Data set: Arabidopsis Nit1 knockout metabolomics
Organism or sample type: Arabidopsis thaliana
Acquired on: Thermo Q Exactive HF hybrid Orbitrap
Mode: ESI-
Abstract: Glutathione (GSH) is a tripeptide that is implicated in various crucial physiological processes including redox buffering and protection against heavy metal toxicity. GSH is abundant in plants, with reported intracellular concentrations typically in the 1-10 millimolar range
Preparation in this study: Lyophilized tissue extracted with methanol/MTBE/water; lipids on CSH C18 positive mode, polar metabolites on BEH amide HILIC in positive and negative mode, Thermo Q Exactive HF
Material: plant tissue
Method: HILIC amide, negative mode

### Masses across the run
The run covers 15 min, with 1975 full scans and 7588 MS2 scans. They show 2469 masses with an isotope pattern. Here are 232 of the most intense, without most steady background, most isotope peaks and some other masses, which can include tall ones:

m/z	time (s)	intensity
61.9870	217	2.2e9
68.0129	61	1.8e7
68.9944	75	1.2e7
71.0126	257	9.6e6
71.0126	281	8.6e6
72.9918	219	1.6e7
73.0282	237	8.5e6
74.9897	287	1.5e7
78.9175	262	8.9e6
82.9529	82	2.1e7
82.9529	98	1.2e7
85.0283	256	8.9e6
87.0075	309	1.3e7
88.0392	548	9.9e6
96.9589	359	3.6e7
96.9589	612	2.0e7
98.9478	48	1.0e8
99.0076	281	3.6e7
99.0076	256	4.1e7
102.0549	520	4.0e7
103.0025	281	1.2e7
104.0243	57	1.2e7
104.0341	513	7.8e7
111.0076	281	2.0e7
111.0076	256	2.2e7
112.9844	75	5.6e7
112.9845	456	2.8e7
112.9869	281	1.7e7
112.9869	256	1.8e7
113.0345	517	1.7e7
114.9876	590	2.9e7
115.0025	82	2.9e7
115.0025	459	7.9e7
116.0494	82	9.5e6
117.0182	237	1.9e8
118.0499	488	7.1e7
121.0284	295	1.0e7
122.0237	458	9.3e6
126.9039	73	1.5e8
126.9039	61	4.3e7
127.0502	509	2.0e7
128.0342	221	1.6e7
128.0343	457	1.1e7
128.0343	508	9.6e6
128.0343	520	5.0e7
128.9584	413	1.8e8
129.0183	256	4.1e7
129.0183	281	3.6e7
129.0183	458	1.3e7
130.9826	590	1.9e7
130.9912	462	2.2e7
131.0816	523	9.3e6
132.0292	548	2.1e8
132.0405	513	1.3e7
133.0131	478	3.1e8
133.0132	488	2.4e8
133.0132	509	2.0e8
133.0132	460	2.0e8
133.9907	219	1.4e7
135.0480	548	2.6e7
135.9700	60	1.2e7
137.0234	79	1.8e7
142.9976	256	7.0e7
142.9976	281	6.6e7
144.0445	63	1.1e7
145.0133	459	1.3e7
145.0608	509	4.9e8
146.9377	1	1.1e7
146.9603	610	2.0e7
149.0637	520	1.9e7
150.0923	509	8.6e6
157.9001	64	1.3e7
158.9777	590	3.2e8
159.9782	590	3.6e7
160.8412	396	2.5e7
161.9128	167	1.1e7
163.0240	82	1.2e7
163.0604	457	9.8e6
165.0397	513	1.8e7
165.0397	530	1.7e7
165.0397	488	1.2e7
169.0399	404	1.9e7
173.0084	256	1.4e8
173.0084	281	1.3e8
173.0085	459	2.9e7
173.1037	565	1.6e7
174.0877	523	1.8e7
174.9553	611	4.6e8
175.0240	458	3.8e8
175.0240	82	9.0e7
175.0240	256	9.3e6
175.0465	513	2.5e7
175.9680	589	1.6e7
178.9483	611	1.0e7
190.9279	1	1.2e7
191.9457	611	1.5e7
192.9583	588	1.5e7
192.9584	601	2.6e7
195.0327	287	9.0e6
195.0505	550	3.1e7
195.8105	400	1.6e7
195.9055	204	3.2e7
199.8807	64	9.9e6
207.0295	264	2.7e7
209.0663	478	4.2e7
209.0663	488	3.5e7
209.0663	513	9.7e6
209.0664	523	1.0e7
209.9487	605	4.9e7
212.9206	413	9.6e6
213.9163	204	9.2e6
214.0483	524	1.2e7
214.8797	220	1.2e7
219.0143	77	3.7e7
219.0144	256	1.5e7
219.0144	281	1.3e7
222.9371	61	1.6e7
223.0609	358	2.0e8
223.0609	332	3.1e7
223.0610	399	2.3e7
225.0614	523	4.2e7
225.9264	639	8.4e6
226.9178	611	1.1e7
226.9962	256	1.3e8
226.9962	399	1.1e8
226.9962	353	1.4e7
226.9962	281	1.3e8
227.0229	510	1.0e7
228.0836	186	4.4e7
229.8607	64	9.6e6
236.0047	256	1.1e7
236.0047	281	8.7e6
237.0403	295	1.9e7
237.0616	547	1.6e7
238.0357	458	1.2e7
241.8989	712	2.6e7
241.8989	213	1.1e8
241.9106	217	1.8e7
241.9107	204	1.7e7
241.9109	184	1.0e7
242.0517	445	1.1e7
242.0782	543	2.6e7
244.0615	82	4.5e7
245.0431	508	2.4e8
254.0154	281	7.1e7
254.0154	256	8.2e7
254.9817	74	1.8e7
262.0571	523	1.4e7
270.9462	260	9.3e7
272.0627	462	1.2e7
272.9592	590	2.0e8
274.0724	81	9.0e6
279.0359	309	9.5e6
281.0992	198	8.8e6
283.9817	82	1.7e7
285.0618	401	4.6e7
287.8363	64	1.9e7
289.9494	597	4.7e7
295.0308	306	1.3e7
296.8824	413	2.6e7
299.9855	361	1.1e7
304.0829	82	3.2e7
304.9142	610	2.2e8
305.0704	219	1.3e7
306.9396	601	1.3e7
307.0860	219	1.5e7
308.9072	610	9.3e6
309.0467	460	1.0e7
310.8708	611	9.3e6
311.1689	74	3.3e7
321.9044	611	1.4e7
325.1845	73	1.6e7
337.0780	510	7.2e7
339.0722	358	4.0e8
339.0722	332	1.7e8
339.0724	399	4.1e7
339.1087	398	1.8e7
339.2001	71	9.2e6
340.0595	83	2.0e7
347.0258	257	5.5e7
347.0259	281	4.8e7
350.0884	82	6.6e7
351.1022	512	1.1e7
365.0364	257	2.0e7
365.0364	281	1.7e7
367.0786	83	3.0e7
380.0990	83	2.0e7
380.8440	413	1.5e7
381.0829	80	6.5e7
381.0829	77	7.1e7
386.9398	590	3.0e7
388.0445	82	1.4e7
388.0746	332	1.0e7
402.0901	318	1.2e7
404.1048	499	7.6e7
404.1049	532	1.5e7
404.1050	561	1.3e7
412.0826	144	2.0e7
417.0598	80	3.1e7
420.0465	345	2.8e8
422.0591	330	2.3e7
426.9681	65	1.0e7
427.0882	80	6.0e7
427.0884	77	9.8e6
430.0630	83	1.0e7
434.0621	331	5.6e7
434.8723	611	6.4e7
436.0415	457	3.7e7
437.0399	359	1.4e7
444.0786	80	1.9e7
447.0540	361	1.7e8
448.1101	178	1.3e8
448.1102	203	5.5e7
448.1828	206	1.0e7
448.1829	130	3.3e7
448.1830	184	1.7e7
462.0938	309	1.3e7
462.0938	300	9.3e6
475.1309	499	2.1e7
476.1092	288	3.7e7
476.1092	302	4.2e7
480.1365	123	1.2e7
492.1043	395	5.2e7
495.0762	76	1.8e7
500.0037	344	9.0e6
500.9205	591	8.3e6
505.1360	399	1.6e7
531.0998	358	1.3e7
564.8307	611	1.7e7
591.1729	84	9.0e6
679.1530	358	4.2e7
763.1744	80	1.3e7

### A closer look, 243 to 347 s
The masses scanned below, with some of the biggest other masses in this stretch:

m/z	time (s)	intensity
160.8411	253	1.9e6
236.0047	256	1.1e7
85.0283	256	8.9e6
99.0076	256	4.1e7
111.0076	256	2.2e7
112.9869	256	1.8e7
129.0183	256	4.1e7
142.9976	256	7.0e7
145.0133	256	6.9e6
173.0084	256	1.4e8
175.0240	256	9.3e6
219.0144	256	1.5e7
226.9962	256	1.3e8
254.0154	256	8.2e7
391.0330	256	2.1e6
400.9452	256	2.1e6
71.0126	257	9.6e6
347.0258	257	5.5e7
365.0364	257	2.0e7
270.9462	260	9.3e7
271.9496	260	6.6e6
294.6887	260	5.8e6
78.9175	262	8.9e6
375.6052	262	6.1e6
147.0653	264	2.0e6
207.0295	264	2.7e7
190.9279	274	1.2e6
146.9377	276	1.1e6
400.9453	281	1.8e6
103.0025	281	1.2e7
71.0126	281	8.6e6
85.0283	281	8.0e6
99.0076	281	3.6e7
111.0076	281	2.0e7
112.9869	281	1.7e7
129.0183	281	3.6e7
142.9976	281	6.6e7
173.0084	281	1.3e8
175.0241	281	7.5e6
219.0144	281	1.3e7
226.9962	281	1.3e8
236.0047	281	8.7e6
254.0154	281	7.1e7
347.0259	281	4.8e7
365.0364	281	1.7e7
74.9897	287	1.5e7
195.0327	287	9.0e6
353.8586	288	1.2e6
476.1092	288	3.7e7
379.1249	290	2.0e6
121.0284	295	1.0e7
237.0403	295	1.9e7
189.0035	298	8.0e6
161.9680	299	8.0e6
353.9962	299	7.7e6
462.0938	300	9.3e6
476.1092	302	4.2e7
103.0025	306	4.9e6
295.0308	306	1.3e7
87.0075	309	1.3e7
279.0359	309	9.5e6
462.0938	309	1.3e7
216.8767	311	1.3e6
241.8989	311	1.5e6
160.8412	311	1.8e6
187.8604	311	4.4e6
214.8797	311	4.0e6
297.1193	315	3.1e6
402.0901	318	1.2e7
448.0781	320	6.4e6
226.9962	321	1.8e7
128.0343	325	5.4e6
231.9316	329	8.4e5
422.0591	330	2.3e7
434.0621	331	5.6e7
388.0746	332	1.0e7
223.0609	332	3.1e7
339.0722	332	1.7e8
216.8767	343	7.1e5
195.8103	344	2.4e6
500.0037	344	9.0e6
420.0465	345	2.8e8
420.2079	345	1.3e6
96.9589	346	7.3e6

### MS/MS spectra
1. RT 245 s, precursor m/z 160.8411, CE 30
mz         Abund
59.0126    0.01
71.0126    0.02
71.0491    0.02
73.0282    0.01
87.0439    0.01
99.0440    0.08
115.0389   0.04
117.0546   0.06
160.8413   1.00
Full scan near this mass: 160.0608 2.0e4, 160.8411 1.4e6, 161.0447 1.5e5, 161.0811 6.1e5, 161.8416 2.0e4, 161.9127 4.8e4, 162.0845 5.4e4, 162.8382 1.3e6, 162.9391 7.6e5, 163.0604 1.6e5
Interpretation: Unknown.

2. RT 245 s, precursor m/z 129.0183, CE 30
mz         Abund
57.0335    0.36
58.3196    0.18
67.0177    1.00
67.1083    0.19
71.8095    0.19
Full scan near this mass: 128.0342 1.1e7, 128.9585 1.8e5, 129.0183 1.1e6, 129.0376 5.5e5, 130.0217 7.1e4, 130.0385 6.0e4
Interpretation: Ion formula C5H5O4-; adduct and structure open.
Peaks: m/z 57.0335 C3H5O-; m/z 67.0177 C4H3O-

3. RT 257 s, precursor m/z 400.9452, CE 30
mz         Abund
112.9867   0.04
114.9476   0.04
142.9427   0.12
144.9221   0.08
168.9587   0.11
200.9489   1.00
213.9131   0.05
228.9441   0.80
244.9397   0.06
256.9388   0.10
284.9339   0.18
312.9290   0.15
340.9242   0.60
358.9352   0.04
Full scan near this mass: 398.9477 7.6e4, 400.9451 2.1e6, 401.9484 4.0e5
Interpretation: Likely inorganic or metal-containing ion.

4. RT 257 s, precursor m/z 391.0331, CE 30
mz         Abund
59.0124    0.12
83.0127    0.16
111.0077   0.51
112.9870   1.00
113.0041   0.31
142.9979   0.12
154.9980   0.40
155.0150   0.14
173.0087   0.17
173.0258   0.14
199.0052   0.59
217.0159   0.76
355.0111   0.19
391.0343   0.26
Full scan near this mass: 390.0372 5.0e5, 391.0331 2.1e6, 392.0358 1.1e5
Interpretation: No confident match or formula.

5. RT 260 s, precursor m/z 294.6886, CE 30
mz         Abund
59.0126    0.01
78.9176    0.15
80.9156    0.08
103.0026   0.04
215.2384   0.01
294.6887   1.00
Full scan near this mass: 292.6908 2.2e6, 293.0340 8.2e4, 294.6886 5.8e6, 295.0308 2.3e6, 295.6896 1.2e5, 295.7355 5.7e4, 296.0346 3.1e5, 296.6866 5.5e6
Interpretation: Likely inorganic or metal-containing ion.

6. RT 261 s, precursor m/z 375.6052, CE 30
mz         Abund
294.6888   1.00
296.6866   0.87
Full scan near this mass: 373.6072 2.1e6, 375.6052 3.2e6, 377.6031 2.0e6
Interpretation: Likely inorganic or metal-containing ion.

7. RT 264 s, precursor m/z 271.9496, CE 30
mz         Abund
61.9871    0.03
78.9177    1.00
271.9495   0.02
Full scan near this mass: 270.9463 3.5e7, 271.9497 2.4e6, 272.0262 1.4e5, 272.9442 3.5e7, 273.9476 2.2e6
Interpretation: Ion formula probably C8H7BrN3OS-.
Peaks: m/z 78.9177 Br-; m/z 271.9495 C8H7BrN3OS- precursor

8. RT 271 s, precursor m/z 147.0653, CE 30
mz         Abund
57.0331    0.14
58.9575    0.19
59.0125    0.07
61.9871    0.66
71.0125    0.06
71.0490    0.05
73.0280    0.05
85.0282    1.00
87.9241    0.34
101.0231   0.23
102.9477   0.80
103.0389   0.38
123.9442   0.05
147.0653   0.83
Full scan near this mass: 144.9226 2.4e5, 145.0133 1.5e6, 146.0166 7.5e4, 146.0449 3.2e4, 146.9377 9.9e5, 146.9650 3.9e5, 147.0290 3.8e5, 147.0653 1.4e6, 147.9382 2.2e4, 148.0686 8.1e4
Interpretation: Ion formula C6H11O4-; adduct and structure open. The spectrum may be mixed.

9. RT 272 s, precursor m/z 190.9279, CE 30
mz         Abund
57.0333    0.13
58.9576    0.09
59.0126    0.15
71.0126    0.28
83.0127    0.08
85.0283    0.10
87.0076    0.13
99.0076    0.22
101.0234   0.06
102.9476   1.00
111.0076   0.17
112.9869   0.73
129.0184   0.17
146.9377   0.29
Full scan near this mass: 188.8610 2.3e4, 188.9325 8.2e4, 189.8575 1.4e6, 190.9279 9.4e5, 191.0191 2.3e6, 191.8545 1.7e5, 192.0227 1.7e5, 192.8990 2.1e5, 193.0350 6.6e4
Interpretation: Likely inorganic or metal-containing ion. A better scan would help confirm this. The spectrum may be mixed.

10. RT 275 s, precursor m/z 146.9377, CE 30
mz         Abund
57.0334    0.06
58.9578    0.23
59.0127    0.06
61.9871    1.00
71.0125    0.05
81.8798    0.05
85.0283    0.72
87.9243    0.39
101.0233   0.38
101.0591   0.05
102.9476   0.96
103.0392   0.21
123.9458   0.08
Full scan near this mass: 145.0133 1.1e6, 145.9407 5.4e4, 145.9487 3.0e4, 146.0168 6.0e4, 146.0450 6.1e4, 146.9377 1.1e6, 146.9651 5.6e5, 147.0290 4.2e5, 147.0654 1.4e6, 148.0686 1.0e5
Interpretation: Likely inorganic or metal-containing ion. The spectrum may be mixed.

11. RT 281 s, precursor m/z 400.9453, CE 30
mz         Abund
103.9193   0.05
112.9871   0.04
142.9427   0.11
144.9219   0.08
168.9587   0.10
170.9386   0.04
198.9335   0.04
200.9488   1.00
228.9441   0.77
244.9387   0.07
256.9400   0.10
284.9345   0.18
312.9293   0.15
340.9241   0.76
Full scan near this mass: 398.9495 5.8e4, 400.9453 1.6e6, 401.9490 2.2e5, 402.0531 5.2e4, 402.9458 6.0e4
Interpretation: Likely inorganic or metal-containing ion.

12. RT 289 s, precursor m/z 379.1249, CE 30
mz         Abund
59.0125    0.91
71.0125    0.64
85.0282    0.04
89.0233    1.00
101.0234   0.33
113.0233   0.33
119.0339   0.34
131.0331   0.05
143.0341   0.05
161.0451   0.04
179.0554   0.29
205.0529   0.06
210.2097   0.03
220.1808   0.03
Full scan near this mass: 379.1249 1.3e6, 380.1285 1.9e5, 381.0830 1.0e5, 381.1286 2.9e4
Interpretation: C15H23O11-; most likely C14H22O9 as [M+HCOO]-. No structure assigned.
Peaks: m/z 59.0125 C2H3O2-; m/z 71.0125 C3H3O2-; m/z 85.0282 C4H5O2-; m/z 89.0233 C3H5O3-; m/z 101.0234 C4H5O3-; m/z 113.0233 C5H5O3-; m/z 119.0339 C4H7O4-; m/z 131.0331 C5H7O4-; m/z 143.0341 C6H7O4-; m/z 161.0451 C6H9O5-; m/z 179.0554 C6H11O6-

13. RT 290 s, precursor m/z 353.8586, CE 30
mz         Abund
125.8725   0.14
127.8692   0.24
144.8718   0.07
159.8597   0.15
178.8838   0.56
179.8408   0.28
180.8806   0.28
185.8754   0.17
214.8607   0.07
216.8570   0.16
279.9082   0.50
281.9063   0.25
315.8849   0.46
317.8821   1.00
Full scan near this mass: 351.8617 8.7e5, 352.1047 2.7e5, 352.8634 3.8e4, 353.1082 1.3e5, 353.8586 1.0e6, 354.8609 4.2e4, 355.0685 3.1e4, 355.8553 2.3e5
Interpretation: Likely inorganic or metal-containing ion.

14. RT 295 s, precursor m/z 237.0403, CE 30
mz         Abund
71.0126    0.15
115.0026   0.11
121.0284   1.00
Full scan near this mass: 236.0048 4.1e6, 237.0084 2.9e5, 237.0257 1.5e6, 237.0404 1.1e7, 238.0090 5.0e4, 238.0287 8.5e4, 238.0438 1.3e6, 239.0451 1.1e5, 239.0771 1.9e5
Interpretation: [M-H]- of C11H10O6; best candidate, uncertain: 2-(benzoyloxy)butanedioic acid, O=C(O)CC(OC(=O)c1ccccc1)C(=O)O. Likely class: Benzene and substituted derivatives.
Peaks: m/z 71.0126 C3H3O2-; m/z 115.0026 C4H3O4-; m/z 121.0284 C7H5O2-
Possible structures for C11H10O6 [M-H]- (probability): 2-(benzoyloxy)butanedioic acid, O=C(O)CC(OC(=O)c1ccccc1)C(=O)O (0.70); other (0.30)

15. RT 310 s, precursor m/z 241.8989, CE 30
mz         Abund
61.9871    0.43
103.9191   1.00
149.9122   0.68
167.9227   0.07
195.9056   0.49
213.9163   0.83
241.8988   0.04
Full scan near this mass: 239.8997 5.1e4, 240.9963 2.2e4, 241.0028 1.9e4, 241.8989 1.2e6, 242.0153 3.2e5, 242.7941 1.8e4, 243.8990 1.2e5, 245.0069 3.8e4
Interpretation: Likely inorganic or metal-containing ion.

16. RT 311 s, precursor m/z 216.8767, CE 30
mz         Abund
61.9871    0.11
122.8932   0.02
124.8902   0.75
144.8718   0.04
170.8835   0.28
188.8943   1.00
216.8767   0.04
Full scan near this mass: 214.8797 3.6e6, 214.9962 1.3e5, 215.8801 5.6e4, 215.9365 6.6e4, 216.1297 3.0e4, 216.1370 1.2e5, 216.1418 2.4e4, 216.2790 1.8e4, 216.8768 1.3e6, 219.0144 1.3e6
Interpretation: Likely inorganic or metal-containing ion.

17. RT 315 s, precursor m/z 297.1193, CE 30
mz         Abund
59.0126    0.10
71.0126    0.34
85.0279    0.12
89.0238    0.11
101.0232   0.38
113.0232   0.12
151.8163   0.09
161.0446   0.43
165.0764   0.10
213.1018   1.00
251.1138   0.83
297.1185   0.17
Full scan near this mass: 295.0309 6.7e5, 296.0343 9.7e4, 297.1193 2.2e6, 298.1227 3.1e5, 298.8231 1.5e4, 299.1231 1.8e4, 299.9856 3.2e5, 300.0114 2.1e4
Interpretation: Ion formula C11H21O9-; adduct and structure open.

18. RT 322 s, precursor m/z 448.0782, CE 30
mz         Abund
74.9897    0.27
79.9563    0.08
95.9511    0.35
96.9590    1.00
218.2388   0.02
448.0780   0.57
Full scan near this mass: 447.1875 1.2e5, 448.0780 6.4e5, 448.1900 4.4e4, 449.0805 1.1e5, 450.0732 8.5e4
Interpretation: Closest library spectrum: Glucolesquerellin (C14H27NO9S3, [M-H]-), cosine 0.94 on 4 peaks; too weak to name it.

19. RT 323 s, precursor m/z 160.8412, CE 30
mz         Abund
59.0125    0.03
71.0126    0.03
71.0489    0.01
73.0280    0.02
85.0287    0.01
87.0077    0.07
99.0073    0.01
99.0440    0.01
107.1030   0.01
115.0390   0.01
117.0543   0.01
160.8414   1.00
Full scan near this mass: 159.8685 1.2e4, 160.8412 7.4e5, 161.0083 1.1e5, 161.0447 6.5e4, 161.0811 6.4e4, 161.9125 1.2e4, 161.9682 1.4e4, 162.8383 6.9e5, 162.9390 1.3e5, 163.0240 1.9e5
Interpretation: Unknown.

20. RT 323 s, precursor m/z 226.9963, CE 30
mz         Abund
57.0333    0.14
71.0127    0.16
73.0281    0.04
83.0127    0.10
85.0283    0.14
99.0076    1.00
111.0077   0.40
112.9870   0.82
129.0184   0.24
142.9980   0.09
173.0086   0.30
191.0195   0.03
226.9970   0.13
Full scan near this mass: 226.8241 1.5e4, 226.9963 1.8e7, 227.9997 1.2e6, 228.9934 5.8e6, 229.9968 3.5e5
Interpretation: C6H8ClO7-; most likely C6H9ClO7 as [M-H]-. No structure assigned.
Peaks: m/z 57.0333 C3H5O-; m/z 71.0127 C3H3O2-; m/z 73.0281 C3H5O2-; m/z 83.0127 C4H3O2-; m/z 85.0283 C4H5O2-; m/z 99.0076 C4H3O3-; m/z 111.0077 C5H3O3-; m/z 112.9870 C4HO4-; m/z 129.0184 C5H5O4-; m/z 142.9980 C5H3O5-; m/z 173.0086 C6H5O6-; m/z 226.9970 C6H8ClO7- precursor
Possible structures (probability): O=C1OC(C(O)CO)C2(O)OC12O as [M+Cl]- (0.08); 5-[(1S)-1,2-dihydroxyethyl]-4-hydroperoxyoxolane-2,3-dione, O=C1OC(C(O)CO)C(OO)C1=O as [M+Cl]- (0.07); 5-[(1S)-1,2-dihydroxyethyl]-3,3-dihydroxyoxolane-2,4-dione, O=C1OC(C(O)CO)C(=O)C1(O)O as [M+Cl]- (0.06); O=C(O)C(O)C(O)C(Cl)C(O)C(=O)O as [M-H]- (in silico) (0.04); other (0.75)

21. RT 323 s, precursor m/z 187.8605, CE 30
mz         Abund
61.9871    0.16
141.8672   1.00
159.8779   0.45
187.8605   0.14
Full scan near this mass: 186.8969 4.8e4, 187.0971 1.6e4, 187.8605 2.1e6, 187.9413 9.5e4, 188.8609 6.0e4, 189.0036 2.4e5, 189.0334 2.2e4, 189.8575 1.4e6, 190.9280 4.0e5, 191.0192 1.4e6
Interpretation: Likely inorganic or metal-containing ion.

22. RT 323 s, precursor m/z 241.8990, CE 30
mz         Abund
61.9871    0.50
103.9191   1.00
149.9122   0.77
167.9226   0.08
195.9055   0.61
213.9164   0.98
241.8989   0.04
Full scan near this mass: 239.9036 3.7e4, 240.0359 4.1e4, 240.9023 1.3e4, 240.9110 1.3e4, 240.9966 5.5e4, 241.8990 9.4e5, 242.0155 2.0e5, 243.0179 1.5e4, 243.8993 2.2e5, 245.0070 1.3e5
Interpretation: Likely inorganic or metal-containing ion.

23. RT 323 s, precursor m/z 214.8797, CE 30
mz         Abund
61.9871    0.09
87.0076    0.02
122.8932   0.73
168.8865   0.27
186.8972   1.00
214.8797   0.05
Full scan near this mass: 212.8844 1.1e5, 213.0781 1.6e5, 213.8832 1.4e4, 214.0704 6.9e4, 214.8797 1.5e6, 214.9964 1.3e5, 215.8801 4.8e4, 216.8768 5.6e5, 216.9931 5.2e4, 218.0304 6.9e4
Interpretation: Likely inorganic or metal-containing ion.

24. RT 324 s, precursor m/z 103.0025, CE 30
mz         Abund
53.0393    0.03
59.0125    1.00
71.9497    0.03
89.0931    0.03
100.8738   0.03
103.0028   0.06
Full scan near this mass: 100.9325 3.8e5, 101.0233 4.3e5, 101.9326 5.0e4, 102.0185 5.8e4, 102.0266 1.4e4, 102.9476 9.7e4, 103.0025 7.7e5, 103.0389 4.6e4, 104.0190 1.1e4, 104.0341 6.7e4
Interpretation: Mass differences fit CO2 to 59.0125.

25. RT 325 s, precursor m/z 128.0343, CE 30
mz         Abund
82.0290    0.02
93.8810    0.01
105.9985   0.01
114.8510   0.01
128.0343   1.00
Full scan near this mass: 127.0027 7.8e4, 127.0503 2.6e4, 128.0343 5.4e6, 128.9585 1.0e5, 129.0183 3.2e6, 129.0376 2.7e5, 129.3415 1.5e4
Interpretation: Ion formula probably C5H6NO3-. A better scan would help confirm this.

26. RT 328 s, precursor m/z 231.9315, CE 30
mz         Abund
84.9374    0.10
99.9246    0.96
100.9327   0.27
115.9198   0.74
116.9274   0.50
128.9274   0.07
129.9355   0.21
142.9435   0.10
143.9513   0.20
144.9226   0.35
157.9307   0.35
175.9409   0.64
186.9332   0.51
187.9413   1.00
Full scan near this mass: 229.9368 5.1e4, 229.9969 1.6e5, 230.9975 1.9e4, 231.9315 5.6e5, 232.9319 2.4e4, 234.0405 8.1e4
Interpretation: Likely inorganic or metal-containing ion.

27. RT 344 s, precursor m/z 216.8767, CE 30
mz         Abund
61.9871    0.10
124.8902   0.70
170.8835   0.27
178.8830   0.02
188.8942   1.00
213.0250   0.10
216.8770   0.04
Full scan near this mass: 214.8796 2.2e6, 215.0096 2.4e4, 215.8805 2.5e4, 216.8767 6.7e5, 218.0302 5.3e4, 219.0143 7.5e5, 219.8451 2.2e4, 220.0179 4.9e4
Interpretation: Likely inorganic or metal-containing ion.

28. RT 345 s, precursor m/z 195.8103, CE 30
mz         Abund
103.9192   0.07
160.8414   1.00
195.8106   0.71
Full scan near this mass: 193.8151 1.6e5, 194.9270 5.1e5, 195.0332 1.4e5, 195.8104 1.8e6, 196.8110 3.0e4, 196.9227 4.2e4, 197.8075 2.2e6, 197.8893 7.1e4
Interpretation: Likely inorganic or metal-containing ion.

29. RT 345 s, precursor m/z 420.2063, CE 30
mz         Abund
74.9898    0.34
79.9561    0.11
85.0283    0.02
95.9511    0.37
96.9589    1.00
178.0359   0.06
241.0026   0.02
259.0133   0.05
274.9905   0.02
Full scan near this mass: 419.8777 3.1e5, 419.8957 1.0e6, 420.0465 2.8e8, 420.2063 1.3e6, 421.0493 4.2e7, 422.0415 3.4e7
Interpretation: Ranked ion formulas (unconfirmed): C19H34NO7S- 0.34. The spectrum may be mixed.

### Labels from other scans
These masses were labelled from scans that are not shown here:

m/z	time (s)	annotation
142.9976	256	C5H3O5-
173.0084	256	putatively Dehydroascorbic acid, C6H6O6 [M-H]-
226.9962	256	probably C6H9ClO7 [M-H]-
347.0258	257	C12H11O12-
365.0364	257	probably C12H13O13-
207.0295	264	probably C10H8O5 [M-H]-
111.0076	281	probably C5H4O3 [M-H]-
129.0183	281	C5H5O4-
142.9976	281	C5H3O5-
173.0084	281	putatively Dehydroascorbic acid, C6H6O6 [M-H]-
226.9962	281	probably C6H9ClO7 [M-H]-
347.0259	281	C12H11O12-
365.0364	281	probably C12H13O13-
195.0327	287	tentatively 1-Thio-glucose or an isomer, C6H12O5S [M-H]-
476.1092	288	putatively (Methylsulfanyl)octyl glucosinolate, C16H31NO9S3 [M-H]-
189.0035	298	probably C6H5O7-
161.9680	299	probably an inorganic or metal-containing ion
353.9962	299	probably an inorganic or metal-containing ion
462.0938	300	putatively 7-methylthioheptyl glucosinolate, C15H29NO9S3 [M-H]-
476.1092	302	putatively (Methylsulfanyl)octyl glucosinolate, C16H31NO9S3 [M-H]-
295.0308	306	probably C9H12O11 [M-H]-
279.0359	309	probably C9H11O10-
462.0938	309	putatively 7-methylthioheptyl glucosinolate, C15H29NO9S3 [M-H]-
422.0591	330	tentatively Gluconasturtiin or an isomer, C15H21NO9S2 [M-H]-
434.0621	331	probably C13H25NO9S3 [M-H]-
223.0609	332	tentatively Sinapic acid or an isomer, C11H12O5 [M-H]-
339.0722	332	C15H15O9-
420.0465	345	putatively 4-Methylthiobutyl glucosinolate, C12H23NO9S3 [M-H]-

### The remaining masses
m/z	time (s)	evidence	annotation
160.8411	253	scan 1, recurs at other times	unlabelled (perhaps background, or a peak's tail)
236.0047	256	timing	probably [M+NO3]- of the molecule that gives 173.0084 (putatively Dehydroascorbic acid)
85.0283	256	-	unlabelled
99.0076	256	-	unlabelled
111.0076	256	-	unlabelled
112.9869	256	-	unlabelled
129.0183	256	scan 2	C5H5O4-
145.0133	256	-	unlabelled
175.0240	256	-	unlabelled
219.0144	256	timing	probably [M+HCOO]- of the molecule that gives 173.0084 (putatively Dehydroascorbic acid)
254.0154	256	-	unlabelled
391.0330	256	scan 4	unlabelled
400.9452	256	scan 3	probably an inorganic or metal-containing ion
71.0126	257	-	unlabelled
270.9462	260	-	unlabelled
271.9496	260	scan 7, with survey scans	probably an isotope peak of 270.9462, and not the ion that its scan alone suggests
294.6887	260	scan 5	probably an inorganic or metal-containing ion
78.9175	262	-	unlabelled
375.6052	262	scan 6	probably an inorganic or metal-containing ion
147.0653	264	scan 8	probably C6H11O4- (the spectrum may be mixed)
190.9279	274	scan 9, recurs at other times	probably an inorganic or metal-containing ion (perhaps background, or a peak's tail)
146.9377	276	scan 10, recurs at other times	probably an inorganic or metal-containing ion (perhaps background, or a peak's tail)
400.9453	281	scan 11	probably an inorganic or metal-containing ion
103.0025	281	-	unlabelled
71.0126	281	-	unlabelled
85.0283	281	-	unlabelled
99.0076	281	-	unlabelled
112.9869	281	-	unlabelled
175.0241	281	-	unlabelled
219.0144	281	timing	probably [M+HCOO]- of the molecule that gives 173.0084 (putatively Dehydroascorbic acid)
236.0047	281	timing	probably [M+NO3]- of the molecule that gives 173.0084 (putatively Dehydroascorbic acid)
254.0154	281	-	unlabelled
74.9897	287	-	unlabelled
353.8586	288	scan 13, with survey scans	probably an isotope peak of 351.8617
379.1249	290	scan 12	probably C14H22O9 [M+HCOO]-
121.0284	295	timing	probably an in-source fragment of the molecule that gives 237.0403 (tentatively 2-(benzoyloxy)butanedioic acid)
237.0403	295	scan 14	tentatively 2-(benzoyloxy)butanedioic acid, C11H10O6 [M-H]-
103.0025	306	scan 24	unlabelled
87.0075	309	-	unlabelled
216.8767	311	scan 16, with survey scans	probably an isotope peak of 214.8797
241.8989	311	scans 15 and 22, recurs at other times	probably an inorganic or metal-containing ion (perhaps background, or a peak's tail)
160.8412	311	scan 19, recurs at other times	unlabelled (perhaps background, or a peak's tail)
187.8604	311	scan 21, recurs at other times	probably an inorganic or metal-containing ion (perhaps background, or a peak's tail)
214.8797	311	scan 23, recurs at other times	probably an inorganic or metal-containing ion (perhaps background, or a peak's tail)
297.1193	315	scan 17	probably C11H21O9-
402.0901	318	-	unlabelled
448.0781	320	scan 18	unlabelled
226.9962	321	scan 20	probably C6H9ClO7 [M-H]-
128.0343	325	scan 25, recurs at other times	tentatively C5H6NO3- (perhaps background, or a peak's tail)
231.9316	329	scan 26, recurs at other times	probably an inorganic or metal-containing ion (perhaps background, or a peak's tail)
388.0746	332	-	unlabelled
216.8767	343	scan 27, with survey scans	probably an isotope peak of 214.8797
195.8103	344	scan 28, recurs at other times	probably an inorganic or metal-containing ion (perhaps background, or a peak's tail)
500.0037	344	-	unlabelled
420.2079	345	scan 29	unlabelled
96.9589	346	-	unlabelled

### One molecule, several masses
- At 256 s, 3 masses probably come from one molecule, putatively Dehydroascorbic acid (C6H6O6): 173.0084 [M-H]-, 219.0144 [M+HCOO]- and 236.0047 [M+NO3]-.
- At 281 s, 3 masses probably come from one molecule, putatively Dehydroascorbic acid (C6H6O6): 173.0084 [M-H]-, 219.0144 [M+HCOO]- and 236.0047 [M+NO3]-.
- At 295 s, 2 masses probably come from one molecule, tentatively 2-(benzoyloxy)butanedioic acid (C11H10O6): 237.0403 [M-H]- and 121.0284 fragment.